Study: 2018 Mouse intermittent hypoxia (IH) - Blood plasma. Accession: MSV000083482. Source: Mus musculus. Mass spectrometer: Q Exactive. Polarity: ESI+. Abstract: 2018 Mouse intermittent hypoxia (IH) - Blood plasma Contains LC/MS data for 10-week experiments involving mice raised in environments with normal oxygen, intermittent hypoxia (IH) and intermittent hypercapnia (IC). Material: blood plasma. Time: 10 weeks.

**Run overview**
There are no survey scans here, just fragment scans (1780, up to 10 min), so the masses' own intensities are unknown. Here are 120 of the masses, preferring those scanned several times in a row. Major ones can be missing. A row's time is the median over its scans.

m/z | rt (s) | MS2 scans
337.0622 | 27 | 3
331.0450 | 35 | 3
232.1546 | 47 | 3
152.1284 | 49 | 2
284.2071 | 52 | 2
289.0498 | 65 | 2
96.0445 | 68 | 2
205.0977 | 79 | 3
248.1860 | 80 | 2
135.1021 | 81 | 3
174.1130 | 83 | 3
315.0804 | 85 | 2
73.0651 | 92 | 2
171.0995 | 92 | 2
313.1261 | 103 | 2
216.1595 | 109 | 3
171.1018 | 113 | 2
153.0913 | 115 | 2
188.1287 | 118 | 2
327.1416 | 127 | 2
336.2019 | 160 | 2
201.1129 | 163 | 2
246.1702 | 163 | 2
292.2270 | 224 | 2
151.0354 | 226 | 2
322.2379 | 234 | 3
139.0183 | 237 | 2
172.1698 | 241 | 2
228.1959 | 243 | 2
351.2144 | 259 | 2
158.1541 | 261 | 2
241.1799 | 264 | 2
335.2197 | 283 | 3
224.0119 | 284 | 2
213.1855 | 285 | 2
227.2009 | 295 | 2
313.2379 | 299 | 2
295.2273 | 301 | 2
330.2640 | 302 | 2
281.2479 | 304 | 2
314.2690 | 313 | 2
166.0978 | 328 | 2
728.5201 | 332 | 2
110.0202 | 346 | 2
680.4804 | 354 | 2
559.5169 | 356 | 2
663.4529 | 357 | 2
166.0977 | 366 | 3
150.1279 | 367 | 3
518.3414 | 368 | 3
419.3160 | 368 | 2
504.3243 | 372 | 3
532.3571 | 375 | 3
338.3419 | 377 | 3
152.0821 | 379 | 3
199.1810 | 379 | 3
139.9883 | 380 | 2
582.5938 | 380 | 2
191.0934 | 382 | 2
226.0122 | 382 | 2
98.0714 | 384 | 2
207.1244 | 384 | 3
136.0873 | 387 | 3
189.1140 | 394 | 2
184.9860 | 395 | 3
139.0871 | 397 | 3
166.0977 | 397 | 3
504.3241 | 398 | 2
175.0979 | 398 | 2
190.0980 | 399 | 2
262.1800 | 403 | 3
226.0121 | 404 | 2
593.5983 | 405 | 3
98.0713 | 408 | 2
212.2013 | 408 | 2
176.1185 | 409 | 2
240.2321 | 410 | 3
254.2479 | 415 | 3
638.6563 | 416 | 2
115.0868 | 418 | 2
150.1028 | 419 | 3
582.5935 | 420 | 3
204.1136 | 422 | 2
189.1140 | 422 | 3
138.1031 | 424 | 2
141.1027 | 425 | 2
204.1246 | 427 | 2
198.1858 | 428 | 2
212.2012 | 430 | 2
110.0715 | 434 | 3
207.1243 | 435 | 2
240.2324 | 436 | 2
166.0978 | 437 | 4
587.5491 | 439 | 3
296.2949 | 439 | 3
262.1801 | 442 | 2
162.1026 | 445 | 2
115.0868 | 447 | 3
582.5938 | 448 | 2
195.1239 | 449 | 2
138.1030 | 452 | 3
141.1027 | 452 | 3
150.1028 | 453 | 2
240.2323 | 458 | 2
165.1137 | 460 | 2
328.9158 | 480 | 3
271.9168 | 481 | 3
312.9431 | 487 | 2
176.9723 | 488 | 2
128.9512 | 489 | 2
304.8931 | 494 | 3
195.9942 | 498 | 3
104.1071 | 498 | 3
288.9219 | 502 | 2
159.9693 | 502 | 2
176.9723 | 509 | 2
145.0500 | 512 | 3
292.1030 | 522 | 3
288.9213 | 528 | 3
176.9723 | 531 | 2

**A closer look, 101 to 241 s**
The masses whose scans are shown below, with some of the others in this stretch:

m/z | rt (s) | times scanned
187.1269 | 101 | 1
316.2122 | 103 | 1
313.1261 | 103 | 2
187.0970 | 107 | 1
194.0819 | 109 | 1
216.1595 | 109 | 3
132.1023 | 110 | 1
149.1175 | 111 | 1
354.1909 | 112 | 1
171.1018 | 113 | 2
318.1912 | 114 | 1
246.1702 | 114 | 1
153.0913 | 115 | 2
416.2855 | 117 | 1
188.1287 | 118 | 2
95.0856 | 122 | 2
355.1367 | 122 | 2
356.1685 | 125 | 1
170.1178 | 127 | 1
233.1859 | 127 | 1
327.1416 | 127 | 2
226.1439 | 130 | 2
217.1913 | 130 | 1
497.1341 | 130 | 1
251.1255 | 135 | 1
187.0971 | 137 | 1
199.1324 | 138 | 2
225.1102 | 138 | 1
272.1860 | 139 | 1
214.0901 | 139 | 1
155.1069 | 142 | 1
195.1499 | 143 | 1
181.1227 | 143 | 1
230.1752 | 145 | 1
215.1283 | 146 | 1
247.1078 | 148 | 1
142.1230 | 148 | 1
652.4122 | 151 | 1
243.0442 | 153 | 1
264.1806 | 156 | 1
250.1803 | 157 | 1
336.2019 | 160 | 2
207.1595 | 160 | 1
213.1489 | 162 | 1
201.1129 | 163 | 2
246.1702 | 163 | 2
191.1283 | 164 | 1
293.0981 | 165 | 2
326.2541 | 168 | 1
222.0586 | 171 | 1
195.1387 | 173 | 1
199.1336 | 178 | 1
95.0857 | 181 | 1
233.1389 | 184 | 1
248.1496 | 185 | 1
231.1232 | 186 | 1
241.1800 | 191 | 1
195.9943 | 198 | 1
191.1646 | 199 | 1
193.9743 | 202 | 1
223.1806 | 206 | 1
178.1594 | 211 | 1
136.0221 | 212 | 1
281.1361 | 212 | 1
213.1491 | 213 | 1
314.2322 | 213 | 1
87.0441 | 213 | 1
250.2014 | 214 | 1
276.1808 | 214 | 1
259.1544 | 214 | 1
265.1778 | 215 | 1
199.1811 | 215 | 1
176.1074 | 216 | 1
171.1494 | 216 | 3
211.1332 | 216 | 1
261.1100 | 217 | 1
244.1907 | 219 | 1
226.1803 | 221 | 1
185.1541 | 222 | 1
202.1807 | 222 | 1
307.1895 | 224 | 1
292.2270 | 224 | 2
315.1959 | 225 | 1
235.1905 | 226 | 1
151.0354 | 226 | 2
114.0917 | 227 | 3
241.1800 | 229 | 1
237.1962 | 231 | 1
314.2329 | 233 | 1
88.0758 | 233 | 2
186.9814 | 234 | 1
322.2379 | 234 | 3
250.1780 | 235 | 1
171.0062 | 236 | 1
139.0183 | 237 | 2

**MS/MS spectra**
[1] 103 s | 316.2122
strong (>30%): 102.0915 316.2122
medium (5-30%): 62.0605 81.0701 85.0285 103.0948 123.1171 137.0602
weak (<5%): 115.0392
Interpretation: Ion C16H30NO5+, likely [M+H]+ of C16H29NO5; structure open. (p = 0.84).
Ranked candidates for C16H29NO5 [M+H]+:
  CC1(C)CC(OC(=O)CCCC(=O)O)CC(C)(C)N1CCO (in silico), p=5%
  COC(=O)CCC(=O)OCCN1C(C)(C)CC(O)CC1(C)C, p=3%
  COC(=O)CCC(=O)OC1CC(C)(C)N(CCO)C(C)(C)C1 (in silico), p=3%
  none of these, p=89%
Peak formulas, by exact mass:
  m/z 62.0605 C2H8NO+
  m/z 81.0701 C6H9+
  m/z 85.0285 C4H5O2+
  m/z 102.0915 C5H12NO+
  m/z 115.0392 C5H7O3+
  m/z 123.1171 C9H15+
  m/z 137.0602 C8H9O2+
  m/z 316.2122 C16H30NO5+ (precursor)

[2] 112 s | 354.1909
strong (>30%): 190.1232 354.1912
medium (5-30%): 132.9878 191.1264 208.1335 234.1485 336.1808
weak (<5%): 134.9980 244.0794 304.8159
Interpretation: Precursor loses H2O to 336.1808, C6H10O4 to 208.1335. Candidate ion formulas, none certain: C18H28NO6+, score 0.94. If right, neutral C18H27NO6, [M+H]+. Under C18H28NO6+: assigned ions: 336.1808 C18H26NO5+, 234.1485 C14H20NO2+, 208.1335 C12H18NO2+, 190.1232 C12H16NO+.

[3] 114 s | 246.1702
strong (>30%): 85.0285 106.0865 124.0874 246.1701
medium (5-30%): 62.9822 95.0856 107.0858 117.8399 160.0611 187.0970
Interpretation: Ion formula probably C12H24NO4+. (p = 0.86).
Peak formulas, by exact mass:
  m/z 85.0285 C4H5O2+
  m/z 95.0856 C7H11+
  m/z 106.0865 C4H12NO2+
  m/z 107.0858 C8H11+
  m/z 160.0611 C6H10NO4+ loss of C6H14
  m/z 187.0970 C9H15O4+ loss of C3H9N
  m/z 246.1701 C12H24NO4+ (precursor)

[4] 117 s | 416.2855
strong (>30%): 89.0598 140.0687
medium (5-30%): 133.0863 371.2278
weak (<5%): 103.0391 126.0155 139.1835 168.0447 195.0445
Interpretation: Small ions: 133.0863 C6H13O3+, 89.0598 C4H9O2+. Often a marker: 133.0863 (polyethylene glycol unit), 89.0598 (polyethylene glycol unit); isomers are possible.

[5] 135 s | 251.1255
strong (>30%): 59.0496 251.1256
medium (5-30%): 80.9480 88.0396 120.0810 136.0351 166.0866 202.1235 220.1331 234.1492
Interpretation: Small ions: 120.0810 C8H10N+, 88.0396 C3H6NO2+, 59.0496 C3H7O+. Often a marker: 120.0810 (phenylalanine immonium); isomers are possible.

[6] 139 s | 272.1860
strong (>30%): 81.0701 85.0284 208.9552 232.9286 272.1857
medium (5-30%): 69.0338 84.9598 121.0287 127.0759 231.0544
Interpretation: Ion formula probably C14H26NO4+.

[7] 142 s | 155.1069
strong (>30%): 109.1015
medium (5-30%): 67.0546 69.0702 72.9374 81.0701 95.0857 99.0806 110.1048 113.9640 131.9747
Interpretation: Ion C9H15O2+, likely [M+H]+ of C9H14O2; structure open. (p = 0.88).
Peak formulas, by exact mass:
  m/z 67.0546 C5H7+ loss of C4H8O2
  m/z 69.0702 C5H9+ loss of C4H6O2
  m/z 81.0701 C6H9+ loss of C3H6O2
  m/z 95.0857 C7H11+ loss of C2H4O2
  m/z 99.0806 C6H11O+ loss of C3H4O
  m/z 109.1015 C8H13+ loss of CH2O2

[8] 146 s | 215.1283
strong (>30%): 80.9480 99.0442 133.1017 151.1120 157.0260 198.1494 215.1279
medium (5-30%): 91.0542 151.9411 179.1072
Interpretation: Ion C11H19O4+, likely [M+H]+ of C11H18O4; structure open. (p = 0.97).
Peak formulas, by exact mass:
  m/z 91.0542 C7H7+
  m/z 99.0442 C5H7O2+
  m/z 133.1017 C10H13+
  m/z 151.1120 C10H15O+ loss of CH2O2 + H2O
  m/z 179.1072 C11H15O2+ loss of 2 H2O
  m/z 215.1279 C11H19O4+ (precursor)

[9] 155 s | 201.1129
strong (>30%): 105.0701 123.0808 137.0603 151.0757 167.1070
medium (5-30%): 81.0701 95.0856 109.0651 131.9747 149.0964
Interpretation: Ion formula probably C10H17O4+. (p = 0.87).
Peak formulas, by exact mass:
  m/z 81.0701 C6H9+
  m/z 95.0856 C7H11+
  m/z 105.0701 C8H9+
  m/z 109.0651 C7H9O+ loss of C3H8O3
  m/z 123.0808 C8H11O+ loss of C2H6O3
  m/z 137.0603 C8H9O2+
  m/z 151.0757 C9H11O2+

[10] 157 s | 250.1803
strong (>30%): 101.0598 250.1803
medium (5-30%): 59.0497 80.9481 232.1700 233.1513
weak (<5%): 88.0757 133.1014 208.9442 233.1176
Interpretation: The ion is C15H24NO2+. (p = 0.98).
Peak formulas, by exact mass:
  m/z 59.0497 C3H7O+
  m/z 88.0757 C4H10NO+
  m/z 101.0598 C5H9O2+
  m/z 133.1014 C10H13+
  m/z 232.1700 C15H22NO+ loss of H2O
  m/z 250.1803 C15H24NO2+ (precursor)

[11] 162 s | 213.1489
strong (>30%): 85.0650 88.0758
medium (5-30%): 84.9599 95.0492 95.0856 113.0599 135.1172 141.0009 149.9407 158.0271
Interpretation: Ion C12H21O3+, likely [M+H]+ of C12H20O3; structure open. Some main peaks are unassigned, so the spectrum may be mixed.

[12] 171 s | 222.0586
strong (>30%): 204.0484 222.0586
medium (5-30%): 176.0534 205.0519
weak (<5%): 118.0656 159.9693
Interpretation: Ion C11H12NO2S+, likely [M+H]+ of C11H11NO2S; structure open. (p = 0.88).
Peak formulas, by exact mass:
  m/z 176.0534 C10H10NS+ loss of CH2O2
  m/z 204.0484 C11H10NOS+ loss of H2O
  m/z 222.0586 C11H12NO2S+ (precursor)

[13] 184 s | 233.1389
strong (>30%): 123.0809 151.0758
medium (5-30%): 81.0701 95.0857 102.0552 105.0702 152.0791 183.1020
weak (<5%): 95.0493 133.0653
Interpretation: Ion C11H21O5+, likely [M+H]+ of C11H20O5; structure open. (p = 0.95).
Peak formulas, by exact mass:
  m/z 81.0701 C6H9+
  m/z 95.0857 C7H11+
  m/z 105.0702 C8H9+
  m/z 123.0809 C8H11O+
  m/z 151.0758 C9H11O2+
  m/z 183.1020 C10H15O3+

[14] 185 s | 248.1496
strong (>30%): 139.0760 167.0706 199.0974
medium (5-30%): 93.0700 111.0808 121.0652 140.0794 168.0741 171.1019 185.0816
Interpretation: Ion C11H22NO5+, likely [M+NH4]+ of C11H18O5; structure open. (p = 0.99).
Peak formulas, by exact mass:
  m/z 93.0700 C7H9+
  m/z 111.0808 C7H11O+
  m/z 121.0652 C8H9O+
  m/z 139.0760 C8H11O2+
  m/z 167.0706 C9H11O3+
  m/z 171.1019 C9H15O3+ loss of C2H7NO2
  m/z 185.0816 C9H13O4+
  m/z 199.0974 C10H15O4+

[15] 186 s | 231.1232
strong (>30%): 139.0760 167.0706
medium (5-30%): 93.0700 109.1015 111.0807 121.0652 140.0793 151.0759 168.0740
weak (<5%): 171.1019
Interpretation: Appears at about the same time as scan 14, and together they fit one molecule, C11H18O5, as [M+NH4]+ there and [M+H]+ here. The ion is then C11H19O5+.
Ranked candidates for C11H18O5 [M+H]+:
  dimethyl 4-oxononanedioate, COC(=O)CCCCC(=O)CCC(=O)OC, p=18%
  none of these, p=82%
Peak formulas, by exact mass:
  m/z 93.0700 C7H9+
  m/z 109.1015 C8H13+
  m/z 111.0807 C7H11O+
  m/z 121.0652 C8H9O+
  m/z 139.0760 C8H11O2+ loss of C3H8O3
  m/z 151.0759 C9H11O2+
  m/z 167.0706 C9H11O3+
  m/z 171.1019 C9H15O3+ loss of C2H4O2

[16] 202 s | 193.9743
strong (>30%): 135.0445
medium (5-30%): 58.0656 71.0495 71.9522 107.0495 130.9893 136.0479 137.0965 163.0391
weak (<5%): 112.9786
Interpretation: Unknown.

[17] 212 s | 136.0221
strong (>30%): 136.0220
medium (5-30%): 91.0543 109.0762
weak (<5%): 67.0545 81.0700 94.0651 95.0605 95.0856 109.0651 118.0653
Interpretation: Ion formula probably C7H6NS+. The call may need more than this one scan.

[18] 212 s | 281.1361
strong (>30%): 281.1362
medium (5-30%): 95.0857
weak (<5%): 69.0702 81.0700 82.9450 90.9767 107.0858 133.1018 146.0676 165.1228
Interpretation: The ion is C13H22NaO5+. This ion alone may not settle the call. (p = 0.93).
Peak formulas, by exact mass:
  m/z 69.0702 C5H9+
  m/z 81.0700 C6H9+
  m/z 95.0857 C7H11+
  m/z 107.0858 C8H11+
  m/z 133.1018 C10H13+
  m/z 281.1362 C13H22NaO5+ (precursor)

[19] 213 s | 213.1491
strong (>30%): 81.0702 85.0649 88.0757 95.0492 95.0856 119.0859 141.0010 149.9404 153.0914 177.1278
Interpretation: Ion C12H21O3+, likely [M+H]+ of C12H20O3; structure open. (p = 0.86).
Peak formulas, by exact mass:
  m/z 81.0702 C6H9+
  m/z 85.0649 C5H9O+
  m/z 95.0492 C6H7O+
  m/z 95.0856 C7H11+
  m/z 119.0859 C9H11+
  m/z 153.0914 C9H13O2+ loss of C3H8O
  m/z 177.1278 C12H17O+ loss of 2 H2O

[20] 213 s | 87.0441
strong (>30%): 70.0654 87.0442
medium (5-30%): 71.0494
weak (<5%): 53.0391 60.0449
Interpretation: Small ions: 71.0494 C4H7O+.

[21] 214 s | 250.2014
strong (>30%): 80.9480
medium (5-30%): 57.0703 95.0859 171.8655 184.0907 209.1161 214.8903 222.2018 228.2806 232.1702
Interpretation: Small ions: 57.0703 C4H9+.

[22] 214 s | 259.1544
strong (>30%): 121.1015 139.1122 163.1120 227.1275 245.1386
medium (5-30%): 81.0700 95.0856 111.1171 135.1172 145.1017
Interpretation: Ion C13H23O5+, likely [M+H]+ of C13H22O5; structure open. (p = 0.93).
Peak formulas, by exact mass:
  m/z 81.0700 C6H9+
  m/z 95.0856 C7H11+
  m/z 111.1171 C8H15+
  m/z 121.1015 C9H13+
  m/z 135.1172 C10H15+
  m/z 139.1122 C9H15O+
  m/z 145.1017 C11H13+
  m/z 163.1120 C11H15O+
  m/z 227.1275 C12H19O4+ loss of CH4O
  m/z 245.1386 C12H21O5+ loss of CH2

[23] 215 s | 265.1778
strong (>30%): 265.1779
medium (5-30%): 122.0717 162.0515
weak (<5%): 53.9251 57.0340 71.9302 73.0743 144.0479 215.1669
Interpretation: Small ions: 122.0717 C6H8N3+, 57.0340 C3H5O+.

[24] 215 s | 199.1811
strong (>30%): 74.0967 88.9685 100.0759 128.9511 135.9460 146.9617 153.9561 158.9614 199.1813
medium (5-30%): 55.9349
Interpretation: Ion formula probably C11H23N2O+. The call may need more than this one scan. Some main peaks are unassigned, so the spectrum may be mixed.

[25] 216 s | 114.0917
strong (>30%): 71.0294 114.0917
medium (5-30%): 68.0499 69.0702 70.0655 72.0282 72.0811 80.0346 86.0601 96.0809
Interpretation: Ion C6H12NO+, likely [M+H]+ of C6H11NO; structure open. (p = 0.76).
Peak formulas, by exact mass:
  m/z 68.0499 C4H6N+ loss of C2H6O
  m/z 69.0702 C5H9+ loss of CH3NO
  m/z 70.0655 C4H8N+ loss of C2H4O
  m/z 72.0811 C4H10N+ loss of C2H2O
  m/z 86.0601 C4H8NO+ loss of C2H4
  m/z 96.0809 C6H10N+ loss of H2O
  m/z 114.0917 C6H12NO+ (precursor)

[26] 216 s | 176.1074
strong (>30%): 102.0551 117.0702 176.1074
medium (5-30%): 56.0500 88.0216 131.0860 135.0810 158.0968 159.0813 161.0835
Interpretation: Ion formula probably C11H14NO+. (p = 0.83).
Peak formulas, by exact mass:
  m/z 56.0500 C3H6N+
  m/z 117.0702 C9H9+ loss of C2H5NO
  m/z 131.0860 C10H11+ loss of CH3NO
  m/z 135.0810 C9H11O+ loss of C2H3N
  m/z 158.0968 C11H12N+ loss of H2O
  m/z 159.0813 C11H11O+ loss of NH3
  m/z 161.0835 C10H11NO+•
  m/z 176.1074 C11H14NO+ (precursor)

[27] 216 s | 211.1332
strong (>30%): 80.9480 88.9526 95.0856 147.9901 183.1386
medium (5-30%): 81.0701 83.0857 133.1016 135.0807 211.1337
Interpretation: Ion formula probably C12H19O3+. (p = 0.88).
Ranked candidates for C12H18O3 [M+H]+:
  Hexamethylcyclohexane-1,3,5-trione, CC1(C)C(=O)C(C)(C)C(=O)C(C)(C)C1=O, p=38%
  none of these, p=62%
Peak formulas, by exact mass:
  m/z 81.0701 C6H9+
  m/z 83.0857 C6H11+
  m/z 95.0856 C7H11+
  m/z 133.1016 C10H13+ loss of C2H6O3
  m/z 135.0807 C9H11O+ loss of C3H8O2
  m/z 183.1386 C11H19O2+ loss of CO
  m/z 211.1337 C12H19O3+ (precursor)

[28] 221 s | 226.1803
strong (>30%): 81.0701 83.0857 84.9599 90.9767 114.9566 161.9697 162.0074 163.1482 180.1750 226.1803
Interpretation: The ion is C13H24NO2+. (p = 1.00).
Ranked candidates:
  13-amino-13-oxotridecanoic acid, NC(=O)CCCCCCCCCCCC(=O)O as [M+H-H2O]+ (in silico), p=9%
  azacyclotetradecane-2,14-dione, O=C1CCCCCCCCCCCC(=O)N1 as [M+H]+, p=5%
  none of these, p=86%
Peak formulas, by exact mass:
  m/z 81.0701 C6H9+
  m/z 83.0857 C6H11+
  m/z 163.1482 C12H19+ loss of CH5NO2
  m/z 180.1750 C12H22N+ loss of CH2O2
  m/z 226.1803 C13H24NO2+ (precursor)

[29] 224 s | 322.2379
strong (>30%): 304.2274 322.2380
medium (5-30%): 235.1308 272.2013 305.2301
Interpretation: Ion C19H32NO3+, likely [M+H]+ of C19H31NO3; structure open. (p = 0.92).
Ranked candidates for C19H31NO3 [M+H]+:
  Penicolinate D, COC(=O)c1ccc(CCCCCCCCCCC(C)O)cn1, p=9%
  CCCCCCCCC1CCC(O)c2[nH]c(C)c(OC)c(=O)c21, p=3%
  none of these, p=88%
Peak formulas, by exact mass:
  m/z 272.2013 C18H26NO+
  m/z 304.2274 C19H30NO2+ loss of H2O
  m/z 322.2380 C19H32NO3+ (precursor)

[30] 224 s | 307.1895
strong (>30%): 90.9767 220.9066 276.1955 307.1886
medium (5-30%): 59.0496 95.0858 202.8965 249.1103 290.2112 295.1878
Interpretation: Small ions: 95.0858 C7H11+, 59.0496 C3H7O+.

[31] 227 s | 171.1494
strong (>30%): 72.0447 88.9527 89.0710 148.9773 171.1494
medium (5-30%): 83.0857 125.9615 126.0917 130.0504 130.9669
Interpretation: The ion is C9H19N2O+. (p = 0.96).
Ranked candidates for C9H18N2O [M+H]+:
  3-Cyclohexyl-1,1-dimethylurea, CN(C)C(=O)NC1CCCCC1, p=38%
  none of these, p=62%
Peak formulas, by exact mass:
  m/z 72.0447 C3H6NO+ loss of C6H13N
  m/z 83.0857 C6H11+ loss of C3H8N2O
  m/z 89.0710 C3H9N2O+ loss of C6H10
  m/z 126.0917 C7H12NO+ loss of C2H7N
  m/z 171.1494 C9H19N2O+ (precursor)

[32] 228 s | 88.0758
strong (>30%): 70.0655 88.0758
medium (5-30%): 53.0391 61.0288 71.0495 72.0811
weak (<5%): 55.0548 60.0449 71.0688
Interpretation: Ion C4H10NO+, likely [M+H]+ of C4H9NO; structure open. (p = 0.92).
Ranked candidates for C4H9NO [M+H]+:
  Isobutyramide, CC(C)C(N)=O, p=38%
  3-aminobutan-2-one, CC(=O)C(C)N, p=5%
  none of these, p=57%
Peak formulas, by exact mass:
  m/z 53.0391 C4H5+ loss of H2O + NH3
  m/z 70.0655 C4H8N+ loss of H2O
  m/z 71.0495 C4H7O+ loss of NH3
  m/z 88.0758 C4H10NO+ (precursor)

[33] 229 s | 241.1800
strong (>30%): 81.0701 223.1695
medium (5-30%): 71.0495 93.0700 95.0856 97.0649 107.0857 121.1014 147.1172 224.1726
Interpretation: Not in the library, but it fragments like FA 18:2;O offset by -56.0626 = -C4H8. Ion C14H25O3+, neutral C14H24O3. The scaffold is a hypothesis.
Peak formulas, by exact mass:
  m/z 71.0495 C4H7O+
  m/z 81.0701 C6H9+
  m/z 93.0700 C7H9+
  m/z 95.0856 C7H11+
  m/z 97.0649 C6H9O+
  m/z 107.0857 C8H11+
  m/z 121.1014 C9H13+
  m/z 147.1172 C11H15+
  m/z 223.1695 C14H23O2+ loss of H2O

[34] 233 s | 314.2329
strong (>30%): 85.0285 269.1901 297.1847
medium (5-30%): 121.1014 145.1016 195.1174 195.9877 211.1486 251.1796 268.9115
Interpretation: The ion is C17H32NO4+. A better scan would help confirm this. Some main peaks are unassigned, so the spectrum may be mixed.

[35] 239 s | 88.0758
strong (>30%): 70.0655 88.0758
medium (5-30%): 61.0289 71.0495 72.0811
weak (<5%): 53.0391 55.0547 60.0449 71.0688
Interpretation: Ion C4H10NO+, likely [M+H]+ of C4H9NO; structure open. (p = 0.92).
Ranked candidates for C4H9NO [M+H]+:
  Isobutyramide, CC(C)C(N)=O, p=38%
  3-aminobutan-2-one, CC(=O)C(C)N, p=5%
  none of these, p=57%
Peak formulas, by exact mass:
  m/z 53.0391 C4H5+ loss of H2O + NH3
  m/z 60.0449 C2H6NO+ loss of C2H4
  m/z 70.0655 C4H8N+ loss of H2O
  m/z 71.0495 C4H7O+ loss of NH3
  m/z 88.0758 C4H10NO+ (precursor)

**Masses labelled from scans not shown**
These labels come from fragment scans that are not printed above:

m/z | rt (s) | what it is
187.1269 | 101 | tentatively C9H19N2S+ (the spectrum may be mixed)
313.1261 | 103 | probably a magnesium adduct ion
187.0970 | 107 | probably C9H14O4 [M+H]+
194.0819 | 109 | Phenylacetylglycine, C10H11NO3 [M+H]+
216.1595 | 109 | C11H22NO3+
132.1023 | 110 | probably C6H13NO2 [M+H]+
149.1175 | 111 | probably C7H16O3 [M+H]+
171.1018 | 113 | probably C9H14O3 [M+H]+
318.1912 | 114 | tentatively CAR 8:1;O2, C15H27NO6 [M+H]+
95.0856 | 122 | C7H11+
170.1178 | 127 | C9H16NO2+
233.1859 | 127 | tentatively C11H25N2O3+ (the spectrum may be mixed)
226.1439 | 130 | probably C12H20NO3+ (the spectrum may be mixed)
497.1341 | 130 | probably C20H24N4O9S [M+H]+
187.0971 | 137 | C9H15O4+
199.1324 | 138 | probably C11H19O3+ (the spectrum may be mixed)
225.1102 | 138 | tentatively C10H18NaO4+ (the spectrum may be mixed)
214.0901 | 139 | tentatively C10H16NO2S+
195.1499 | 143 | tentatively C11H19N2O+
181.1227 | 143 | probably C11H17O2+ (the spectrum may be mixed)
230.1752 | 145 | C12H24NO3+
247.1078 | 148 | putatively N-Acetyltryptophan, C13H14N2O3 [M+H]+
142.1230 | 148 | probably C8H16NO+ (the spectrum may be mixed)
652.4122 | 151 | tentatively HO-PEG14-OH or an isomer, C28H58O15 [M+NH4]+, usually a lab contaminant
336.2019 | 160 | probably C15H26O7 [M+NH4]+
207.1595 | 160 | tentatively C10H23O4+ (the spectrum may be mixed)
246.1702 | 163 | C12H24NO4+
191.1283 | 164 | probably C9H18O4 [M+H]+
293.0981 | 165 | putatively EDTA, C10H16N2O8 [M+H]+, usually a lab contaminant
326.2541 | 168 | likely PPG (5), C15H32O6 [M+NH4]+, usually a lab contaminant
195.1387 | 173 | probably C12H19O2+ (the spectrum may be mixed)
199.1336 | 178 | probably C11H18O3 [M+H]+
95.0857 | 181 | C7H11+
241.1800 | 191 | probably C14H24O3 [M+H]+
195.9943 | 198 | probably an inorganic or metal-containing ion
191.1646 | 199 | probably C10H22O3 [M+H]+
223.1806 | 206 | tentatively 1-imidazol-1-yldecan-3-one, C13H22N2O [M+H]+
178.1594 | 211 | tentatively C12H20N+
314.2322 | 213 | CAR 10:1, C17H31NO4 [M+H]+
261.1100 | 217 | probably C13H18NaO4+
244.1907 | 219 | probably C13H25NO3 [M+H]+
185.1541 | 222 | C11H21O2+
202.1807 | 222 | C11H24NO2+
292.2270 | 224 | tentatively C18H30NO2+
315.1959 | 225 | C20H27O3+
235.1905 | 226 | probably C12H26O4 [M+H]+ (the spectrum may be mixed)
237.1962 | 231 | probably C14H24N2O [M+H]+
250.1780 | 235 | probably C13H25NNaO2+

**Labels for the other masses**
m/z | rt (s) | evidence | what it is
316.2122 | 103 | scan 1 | probably C16H29NO5 [M+H]+
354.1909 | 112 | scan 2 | not assigned
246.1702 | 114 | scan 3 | tentatively C12H24NO4+
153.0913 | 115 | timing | probably [M+H-H2O]+ of the molecule that gives 171.1018 (C9H14O3)
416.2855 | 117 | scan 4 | not assigned
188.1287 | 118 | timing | probably [M+NH4]+ of the molecule that gives 171.1018 (C9H14O3)
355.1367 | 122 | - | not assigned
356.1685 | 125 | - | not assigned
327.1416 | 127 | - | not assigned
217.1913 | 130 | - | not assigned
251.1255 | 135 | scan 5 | not assigned
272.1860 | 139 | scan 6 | tentatively C14H26NO4+
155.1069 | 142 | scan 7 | probably C9H14O2 [M+H]+
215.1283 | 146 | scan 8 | probably C11H18O4 [M+H]+
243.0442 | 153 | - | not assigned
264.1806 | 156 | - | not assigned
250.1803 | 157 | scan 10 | C15H24NO2+
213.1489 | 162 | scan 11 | probably C12H20O3 [M+H]+ (the spectrum may be mixed)
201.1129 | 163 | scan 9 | tentatively C10H17O4+
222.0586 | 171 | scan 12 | probably C11H11NO2S [M+H]+
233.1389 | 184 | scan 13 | probably C11H20O5 [M+H]+
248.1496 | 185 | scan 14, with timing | probably [M+NH4]+ of the molecule that gives 231.1232 (C11H18O5)
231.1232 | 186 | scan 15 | probably C11H18O5 [M+H]+
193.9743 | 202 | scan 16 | not assigned
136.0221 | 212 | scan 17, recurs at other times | tentatively C7H6NS+ (perhaps background, or a peak's tail)
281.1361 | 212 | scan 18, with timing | probably [M+Na]+ of the molecule that gives 259.1544 (C13H22O5)
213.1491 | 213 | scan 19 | probably C12H20O3 [M+H]+
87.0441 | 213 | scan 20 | not assigned
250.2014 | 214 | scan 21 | not assigned
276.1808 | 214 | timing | probably [M+NH4]+ of the molecule that gives 259.1544 (C13H22O5)
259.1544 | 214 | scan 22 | probably C13H22O5 [M+H]+
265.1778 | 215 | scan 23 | not assigned
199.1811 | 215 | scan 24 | tentatively C11H23N2O+ (the spectrum may be mixed)
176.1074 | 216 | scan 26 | tentatively C11H14NO+
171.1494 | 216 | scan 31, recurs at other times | C9H19N2O+ (perhaps background, or a peak's tail)
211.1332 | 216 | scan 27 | tentatively C12H19O3+
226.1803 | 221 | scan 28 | C13H24NO2+
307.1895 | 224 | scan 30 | not assigned
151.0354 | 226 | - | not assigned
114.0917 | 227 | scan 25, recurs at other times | probably C6H11NO [M+H]+ (perhaps background, or a peak's tail)
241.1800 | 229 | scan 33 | C14H25O3+
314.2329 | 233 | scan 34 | probably C17H32NO4+ (the spectrum may be mixed)
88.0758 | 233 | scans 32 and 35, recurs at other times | probably C4H9NO [M+H]+ (perhaps background, or a peak's tail)
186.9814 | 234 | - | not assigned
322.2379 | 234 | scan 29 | probably C19H31NO3 [M+H]+
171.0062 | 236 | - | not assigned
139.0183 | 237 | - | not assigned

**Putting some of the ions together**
- At 113 s, 3 masses probably come from one molecule, C9H14O3: 171.1018 [M+H]+, 188.1287 [M+NH4]+ and 153.0913 [M+H-H2O]+.
- At 186 s, 2 masses probably come from one molecule, C11H18O5: 231.1232 [M+H]+ and 248.1496 [M+NH4]+.
- At 214 s, 3 masses probably come from one molecule, C13H22O5: 259.1544 [M+H]+, 281.1361 [M+Na]+ and 276.1808 [M+NH4]+.